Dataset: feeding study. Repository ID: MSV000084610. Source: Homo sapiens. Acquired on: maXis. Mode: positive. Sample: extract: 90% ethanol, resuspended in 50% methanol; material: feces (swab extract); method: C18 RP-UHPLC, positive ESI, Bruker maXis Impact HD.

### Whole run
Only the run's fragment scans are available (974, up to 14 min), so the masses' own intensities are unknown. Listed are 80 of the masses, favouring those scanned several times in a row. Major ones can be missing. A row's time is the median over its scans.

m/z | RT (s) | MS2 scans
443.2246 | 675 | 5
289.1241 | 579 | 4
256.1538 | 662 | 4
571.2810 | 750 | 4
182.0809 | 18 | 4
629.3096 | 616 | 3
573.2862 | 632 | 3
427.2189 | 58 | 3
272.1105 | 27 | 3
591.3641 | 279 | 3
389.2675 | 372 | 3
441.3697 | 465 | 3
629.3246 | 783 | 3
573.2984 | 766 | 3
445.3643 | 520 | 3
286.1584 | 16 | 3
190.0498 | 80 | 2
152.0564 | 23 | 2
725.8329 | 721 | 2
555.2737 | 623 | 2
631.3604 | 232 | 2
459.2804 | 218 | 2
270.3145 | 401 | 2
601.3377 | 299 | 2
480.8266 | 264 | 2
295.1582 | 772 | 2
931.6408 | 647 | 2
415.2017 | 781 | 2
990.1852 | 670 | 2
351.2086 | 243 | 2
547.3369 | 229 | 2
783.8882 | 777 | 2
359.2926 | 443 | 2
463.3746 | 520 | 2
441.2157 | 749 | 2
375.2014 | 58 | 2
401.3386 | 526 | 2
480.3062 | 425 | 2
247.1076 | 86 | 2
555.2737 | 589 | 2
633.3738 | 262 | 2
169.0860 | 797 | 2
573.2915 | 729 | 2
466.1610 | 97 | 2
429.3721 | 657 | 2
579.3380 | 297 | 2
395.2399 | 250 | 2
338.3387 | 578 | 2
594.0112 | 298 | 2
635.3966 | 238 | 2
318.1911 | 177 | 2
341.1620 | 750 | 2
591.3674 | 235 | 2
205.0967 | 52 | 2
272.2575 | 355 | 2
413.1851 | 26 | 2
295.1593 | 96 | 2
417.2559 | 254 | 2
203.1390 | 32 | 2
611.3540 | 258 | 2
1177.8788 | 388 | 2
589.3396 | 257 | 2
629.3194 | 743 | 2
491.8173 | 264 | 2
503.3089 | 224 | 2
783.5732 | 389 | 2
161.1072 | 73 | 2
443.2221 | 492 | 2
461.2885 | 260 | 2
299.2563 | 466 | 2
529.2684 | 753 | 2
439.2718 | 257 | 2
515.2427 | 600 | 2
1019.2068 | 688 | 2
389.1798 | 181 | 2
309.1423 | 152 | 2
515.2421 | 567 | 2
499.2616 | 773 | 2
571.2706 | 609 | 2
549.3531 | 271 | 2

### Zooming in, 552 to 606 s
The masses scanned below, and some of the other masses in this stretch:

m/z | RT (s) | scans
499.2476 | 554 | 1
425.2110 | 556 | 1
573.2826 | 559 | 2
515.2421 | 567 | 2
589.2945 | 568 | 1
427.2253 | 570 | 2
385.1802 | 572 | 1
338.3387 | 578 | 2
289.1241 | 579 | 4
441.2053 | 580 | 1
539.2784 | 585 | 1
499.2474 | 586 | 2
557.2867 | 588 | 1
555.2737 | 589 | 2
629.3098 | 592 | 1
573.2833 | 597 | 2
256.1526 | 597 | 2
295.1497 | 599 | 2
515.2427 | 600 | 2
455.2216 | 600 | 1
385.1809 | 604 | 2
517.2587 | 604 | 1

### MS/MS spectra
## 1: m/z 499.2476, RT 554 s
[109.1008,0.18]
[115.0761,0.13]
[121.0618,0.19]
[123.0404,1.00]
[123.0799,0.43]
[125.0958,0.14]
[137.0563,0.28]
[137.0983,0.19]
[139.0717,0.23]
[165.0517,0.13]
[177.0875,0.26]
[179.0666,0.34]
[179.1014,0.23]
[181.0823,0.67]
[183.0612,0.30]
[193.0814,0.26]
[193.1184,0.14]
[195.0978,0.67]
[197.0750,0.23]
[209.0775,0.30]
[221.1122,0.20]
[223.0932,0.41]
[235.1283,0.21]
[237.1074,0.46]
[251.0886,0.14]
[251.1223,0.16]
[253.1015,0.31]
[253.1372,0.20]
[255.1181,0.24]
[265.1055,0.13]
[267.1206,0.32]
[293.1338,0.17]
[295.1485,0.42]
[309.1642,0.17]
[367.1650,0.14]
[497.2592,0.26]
By mass alone: 115.0761 C6H11O2+, 109.1008 C8H13+.

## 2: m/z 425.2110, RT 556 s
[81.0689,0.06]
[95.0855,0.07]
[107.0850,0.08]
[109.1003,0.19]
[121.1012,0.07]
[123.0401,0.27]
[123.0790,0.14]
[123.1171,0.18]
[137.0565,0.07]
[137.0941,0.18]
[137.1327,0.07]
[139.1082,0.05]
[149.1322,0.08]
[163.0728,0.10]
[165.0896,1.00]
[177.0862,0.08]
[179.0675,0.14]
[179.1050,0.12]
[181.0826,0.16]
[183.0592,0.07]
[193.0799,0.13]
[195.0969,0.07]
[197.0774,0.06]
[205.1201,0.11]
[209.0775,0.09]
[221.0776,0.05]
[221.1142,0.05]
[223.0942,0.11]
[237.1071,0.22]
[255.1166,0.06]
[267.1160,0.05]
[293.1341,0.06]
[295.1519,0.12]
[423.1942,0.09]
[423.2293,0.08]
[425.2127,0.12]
Likely formula C20H34O8 ([M+Na]+, ion C20H34NaO8+). This scan alone may not settle the call.

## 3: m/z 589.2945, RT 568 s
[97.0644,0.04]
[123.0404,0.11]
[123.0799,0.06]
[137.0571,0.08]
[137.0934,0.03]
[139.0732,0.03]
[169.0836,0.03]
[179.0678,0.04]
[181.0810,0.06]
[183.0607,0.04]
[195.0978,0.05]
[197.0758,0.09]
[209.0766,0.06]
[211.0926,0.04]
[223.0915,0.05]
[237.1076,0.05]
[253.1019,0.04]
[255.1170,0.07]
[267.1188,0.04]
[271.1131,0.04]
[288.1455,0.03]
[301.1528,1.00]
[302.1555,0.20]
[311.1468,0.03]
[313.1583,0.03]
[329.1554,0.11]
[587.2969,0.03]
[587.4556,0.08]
Best ion formula, uncertain: C33H41N4O6+. This scan alone may not settle the call.
Ranked candidates for C33H40N4O6 [M+H]+:
CCC1=C(C)C(=Cc2[nH]c(Cc3[nH]c(C=C4NC(=O)C(CC)=C4C)c(C)c3CCC(=O)O)c(CCC(=O)O)c2C)NC1=O 0.16
CCC1=C(C)C(=Cc2[nH]c(Cc3[nH]c(C=C4NC(=O)C(C)=C4CC)c(C)c3CCC(=O)O)c(CCC(=O)O)c2C)NC1=O 0.12
CCC1=C(C)C(=O)N=C1Cc1[nH]c(Cc2[nH]c(CC3=NC(=O)C(C)=C3CC)c(C)c2CCC(=O)O)c(CCC(=O)O)c1C 0.04
something else 0.68

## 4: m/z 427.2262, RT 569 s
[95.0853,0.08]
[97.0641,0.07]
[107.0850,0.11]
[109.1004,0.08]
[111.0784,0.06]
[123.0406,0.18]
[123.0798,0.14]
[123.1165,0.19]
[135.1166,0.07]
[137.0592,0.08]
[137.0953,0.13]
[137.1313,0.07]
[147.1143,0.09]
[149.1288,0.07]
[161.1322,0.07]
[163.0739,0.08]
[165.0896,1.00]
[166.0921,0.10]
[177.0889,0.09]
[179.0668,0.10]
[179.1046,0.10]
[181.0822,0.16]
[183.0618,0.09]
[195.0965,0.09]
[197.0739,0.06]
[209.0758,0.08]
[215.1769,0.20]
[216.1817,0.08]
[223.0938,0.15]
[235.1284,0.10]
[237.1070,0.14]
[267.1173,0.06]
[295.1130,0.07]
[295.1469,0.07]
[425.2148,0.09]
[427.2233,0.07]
Candidate ion formulas, none certain: C17H35N2O10+, score 0.20. By mass alone: 161.1322 C12H17+, 135.1166 C10H15+, 123.1165 C9H15+, 95.0853 C7H11+.

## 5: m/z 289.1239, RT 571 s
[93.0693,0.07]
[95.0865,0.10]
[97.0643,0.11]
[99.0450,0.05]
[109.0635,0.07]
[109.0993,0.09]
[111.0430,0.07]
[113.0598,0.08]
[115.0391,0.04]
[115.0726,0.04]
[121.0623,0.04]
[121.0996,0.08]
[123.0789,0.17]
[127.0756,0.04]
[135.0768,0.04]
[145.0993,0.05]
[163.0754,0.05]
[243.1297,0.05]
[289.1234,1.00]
Candidate ion formulas, none certain: C11H22NaO7+, score 0.22. By mass alone: 99.0450 C5H7O2+, 95.0865 C7H11+.

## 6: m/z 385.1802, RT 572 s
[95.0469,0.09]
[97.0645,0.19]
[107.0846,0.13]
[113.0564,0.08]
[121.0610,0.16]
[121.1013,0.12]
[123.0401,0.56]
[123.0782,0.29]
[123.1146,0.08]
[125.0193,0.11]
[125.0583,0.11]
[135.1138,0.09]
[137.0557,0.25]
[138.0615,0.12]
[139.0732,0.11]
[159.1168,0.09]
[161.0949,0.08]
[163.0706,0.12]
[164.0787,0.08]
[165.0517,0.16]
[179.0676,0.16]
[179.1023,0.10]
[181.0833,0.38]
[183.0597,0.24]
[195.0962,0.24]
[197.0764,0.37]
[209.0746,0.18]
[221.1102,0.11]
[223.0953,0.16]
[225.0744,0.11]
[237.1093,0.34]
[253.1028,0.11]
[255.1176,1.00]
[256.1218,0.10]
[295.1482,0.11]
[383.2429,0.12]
Best ion formula, uncertain: C17H30NaO8+.

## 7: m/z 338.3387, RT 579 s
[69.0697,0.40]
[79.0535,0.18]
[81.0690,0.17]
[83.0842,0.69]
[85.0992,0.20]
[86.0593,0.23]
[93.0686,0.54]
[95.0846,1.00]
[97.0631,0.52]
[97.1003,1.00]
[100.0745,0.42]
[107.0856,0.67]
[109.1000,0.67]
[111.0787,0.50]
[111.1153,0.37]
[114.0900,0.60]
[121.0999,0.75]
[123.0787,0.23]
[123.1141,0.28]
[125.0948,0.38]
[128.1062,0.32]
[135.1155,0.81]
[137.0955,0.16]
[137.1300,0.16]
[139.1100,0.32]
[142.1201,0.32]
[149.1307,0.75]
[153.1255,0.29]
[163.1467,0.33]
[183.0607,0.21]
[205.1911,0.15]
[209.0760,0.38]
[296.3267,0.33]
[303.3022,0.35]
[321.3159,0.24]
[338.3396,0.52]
Fragments: 149.1307 C11H17+, 135.1155 C10H15+, 97.1003 C7H13+, 95.0846 C7H11+. Likely formula C22H43NO ([M+H]+, ion C22H44NO+). Likely class: Fatty Acyls.

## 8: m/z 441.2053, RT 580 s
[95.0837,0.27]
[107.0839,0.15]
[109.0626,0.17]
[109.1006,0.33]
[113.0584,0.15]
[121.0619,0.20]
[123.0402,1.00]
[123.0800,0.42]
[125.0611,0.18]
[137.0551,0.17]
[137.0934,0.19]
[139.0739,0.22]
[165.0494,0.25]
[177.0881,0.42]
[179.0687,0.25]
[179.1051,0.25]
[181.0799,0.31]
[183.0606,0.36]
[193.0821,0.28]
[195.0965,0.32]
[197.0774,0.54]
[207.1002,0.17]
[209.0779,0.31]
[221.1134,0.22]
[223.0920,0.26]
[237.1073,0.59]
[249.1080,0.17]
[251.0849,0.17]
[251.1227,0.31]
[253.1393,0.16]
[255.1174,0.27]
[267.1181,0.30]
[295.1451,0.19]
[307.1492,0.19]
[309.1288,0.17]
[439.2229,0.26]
Best ion formula, uncertain: C20H34NaO9+. This scan alone may not settle the call.

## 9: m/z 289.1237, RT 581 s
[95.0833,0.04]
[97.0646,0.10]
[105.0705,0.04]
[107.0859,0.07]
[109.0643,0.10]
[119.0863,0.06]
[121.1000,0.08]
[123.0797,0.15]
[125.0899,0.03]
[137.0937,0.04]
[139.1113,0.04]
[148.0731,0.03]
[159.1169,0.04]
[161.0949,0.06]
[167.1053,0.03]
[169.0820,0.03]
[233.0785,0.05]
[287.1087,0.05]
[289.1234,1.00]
Candidate ion formulas, none certain: C11H22NaO7+, score 0.18. By mass alone: 159.1169 C12H15+, 107.0859 C8H11+.

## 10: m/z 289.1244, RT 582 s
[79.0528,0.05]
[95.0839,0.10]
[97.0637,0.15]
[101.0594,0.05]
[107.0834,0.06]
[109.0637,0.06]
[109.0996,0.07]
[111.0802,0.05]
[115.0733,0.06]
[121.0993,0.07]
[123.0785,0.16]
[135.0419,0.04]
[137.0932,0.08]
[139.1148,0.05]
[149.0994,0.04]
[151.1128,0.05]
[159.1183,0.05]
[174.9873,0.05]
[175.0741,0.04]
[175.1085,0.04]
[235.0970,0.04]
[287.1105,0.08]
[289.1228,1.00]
Candidate ion formulas, none certain: C17H21O2S+, score 0.41; C11H22NaO7+, score 0.14.

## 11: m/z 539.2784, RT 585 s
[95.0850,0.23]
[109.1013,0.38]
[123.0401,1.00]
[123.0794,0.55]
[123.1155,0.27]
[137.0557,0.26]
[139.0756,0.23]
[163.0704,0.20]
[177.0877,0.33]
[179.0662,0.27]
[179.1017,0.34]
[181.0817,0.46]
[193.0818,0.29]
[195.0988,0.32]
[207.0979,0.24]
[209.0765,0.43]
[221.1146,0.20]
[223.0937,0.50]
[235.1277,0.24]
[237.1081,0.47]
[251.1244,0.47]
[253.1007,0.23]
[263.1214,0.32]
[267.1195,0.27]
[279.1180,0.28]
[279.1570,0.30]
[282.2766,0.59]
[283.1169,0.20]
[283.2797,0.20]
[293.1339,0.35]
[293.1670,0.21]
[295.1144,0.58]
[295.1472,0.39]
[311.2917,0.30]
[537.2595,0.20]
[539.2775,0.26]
Best ion formula, uncertain: C26H44NaO10+. The call may need more than this one scan.

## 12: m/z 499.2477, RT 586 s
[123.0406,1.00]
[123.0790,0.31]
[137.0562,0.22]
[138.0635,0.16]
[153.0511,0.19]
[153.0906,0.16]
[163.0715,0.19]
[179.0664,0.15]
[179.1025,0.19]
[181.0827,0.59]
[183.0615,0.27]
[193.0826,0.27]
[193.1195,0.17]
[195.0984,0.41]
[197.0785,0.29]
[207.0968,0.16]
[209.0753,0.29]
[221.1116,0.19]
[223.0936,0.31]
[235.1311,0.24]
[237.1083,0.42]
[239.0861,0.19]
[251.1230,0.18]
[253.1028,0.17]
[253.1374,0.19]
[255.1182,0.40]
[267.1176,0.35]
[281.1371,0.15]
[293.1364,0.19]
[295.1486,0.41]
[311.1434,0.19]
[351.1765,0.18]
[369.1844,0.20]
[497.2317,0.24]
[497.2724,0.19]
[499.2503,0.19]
Candidate ion formulas, none certain: C23H40NaO10+, score 0.11.

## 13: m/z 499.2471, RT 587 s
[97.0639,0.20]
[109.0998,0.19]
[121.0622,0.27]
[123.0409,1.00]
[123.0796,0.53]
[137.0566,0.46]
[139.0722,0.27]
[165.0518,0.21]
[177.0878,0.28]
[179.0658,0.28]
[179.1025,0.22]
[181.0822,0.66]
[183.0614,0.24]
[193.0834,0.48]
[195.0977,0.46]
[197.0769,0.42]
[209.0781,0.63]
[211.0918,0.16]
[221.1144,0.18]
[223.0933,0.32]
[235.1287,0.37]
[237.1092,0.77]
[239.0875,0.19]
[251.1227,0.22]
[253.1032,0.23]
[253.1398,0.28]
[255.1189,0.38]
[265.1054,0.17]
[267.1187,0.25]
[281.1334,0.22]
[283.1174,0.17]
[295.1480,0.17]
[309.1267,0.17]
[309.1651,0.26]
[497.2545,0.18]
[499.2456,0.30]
Candidate ion formulas, none certain: C23H40NaO10+, score 0.08.

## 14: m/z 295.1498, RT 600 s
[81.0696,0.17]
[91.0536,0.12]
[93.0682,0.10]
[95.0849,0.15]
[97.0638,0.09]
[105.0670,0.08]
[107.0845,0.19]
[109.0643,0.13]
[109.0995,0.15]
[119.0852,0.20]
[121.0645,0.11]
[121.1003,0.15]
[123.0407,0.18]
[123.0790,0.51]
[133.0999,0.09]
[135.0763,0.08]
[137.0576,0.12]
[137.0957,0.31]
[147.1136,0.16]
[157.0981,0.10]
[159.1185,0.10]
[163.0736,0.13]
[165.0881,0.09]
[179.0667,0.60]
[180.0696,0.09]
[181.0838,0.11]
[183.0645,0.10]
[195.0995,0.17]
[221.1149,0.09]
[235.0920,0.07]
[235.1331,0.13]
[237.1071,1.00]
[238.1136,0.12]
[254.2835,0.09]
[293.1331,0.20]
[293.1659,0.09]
Best ion formula, uncertain: C14H24NaO5+. This scan alone may not settle the call.

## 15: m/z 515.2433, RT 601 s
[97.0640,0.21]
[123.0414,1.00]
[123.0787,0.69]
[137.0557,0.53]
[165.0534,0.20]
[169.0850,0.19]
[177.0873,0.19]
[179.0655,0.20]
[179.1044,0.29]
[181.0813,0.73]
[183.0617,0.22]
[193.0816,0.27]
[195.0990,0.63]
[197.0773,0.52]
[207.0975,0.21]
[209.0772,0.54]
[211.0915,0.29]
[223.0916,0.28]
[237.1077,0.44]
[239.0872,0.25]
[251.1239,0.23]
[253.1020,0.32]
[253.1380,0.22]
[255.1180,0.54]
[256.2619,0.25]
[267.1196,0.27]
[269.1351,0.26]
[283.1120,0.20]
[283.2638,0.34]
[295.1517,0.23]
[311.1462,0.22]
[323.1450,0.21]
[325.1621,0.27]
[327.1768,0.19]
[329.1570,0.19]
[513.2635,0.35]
Best ion formula, uncertain: C21H35N6O9+. The call may need more than this one scan.

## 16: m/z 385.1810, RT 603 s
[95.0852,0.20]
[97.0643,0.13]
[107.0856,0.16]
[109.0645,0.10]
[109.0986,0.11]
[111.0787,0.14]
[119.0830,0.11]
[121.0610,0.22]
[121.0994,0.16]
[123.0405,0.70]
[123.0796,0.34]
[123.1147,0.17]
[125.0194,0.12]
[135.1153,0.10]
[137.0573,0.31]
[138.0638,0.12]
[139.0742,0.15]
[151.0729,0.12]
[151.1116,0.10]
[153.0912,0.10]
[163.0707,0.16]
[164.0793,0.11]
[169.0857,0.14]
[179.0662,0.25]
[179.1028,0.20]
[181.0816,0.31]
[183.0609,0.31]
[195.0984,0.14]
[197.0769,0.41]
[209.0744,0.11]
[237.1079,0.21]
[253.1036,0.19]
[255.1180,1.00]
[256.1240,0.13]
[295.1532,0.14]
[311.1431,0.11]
Candidate ion formulas, none certain: C17H30NaO8+, score 0.14. By mass alone: 107.0856 C8H11+, 95.0852 C7H11+.

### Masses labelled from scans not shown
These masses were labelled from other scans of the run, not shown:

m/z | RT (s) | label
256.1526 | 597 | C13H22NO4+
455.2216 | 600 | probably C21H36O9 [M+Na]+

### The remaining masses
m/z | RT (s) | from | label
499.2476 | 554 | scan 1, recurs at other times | unknown (perhaps background, or a peak's tail)
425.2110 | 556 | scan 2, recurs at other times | probably C20H34O8 [M+Na]+ (perhaps background, or a peak's tail)
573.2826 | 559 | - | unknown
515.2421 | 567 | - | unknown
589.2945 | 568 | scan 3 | tentatively C33H41N4O6+
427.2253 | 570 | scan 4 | unknown
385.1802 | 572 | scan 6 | tentatively C17H30NaO8+
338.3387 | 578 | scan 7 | probably C22H43NO [M+H]+
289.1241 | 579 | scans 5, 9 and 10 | unknown
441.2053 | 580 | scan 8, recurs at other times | tentatively C20H34NaO9+ (perhaps background, or a peak's tail)
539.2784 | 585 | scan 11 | tentatively C26H44NaO10+
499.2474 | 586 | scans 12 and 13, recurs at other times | unknown (perhaps background, or a peak's tail)
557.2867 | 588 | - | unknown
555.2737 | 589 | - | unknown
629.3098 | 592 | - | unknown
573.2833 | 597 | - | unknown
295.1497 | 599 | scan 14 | tentatively C14H24NaO5+
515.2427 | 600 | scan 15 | tentatively C21H35N6O9+
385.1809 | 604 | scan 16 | unknown
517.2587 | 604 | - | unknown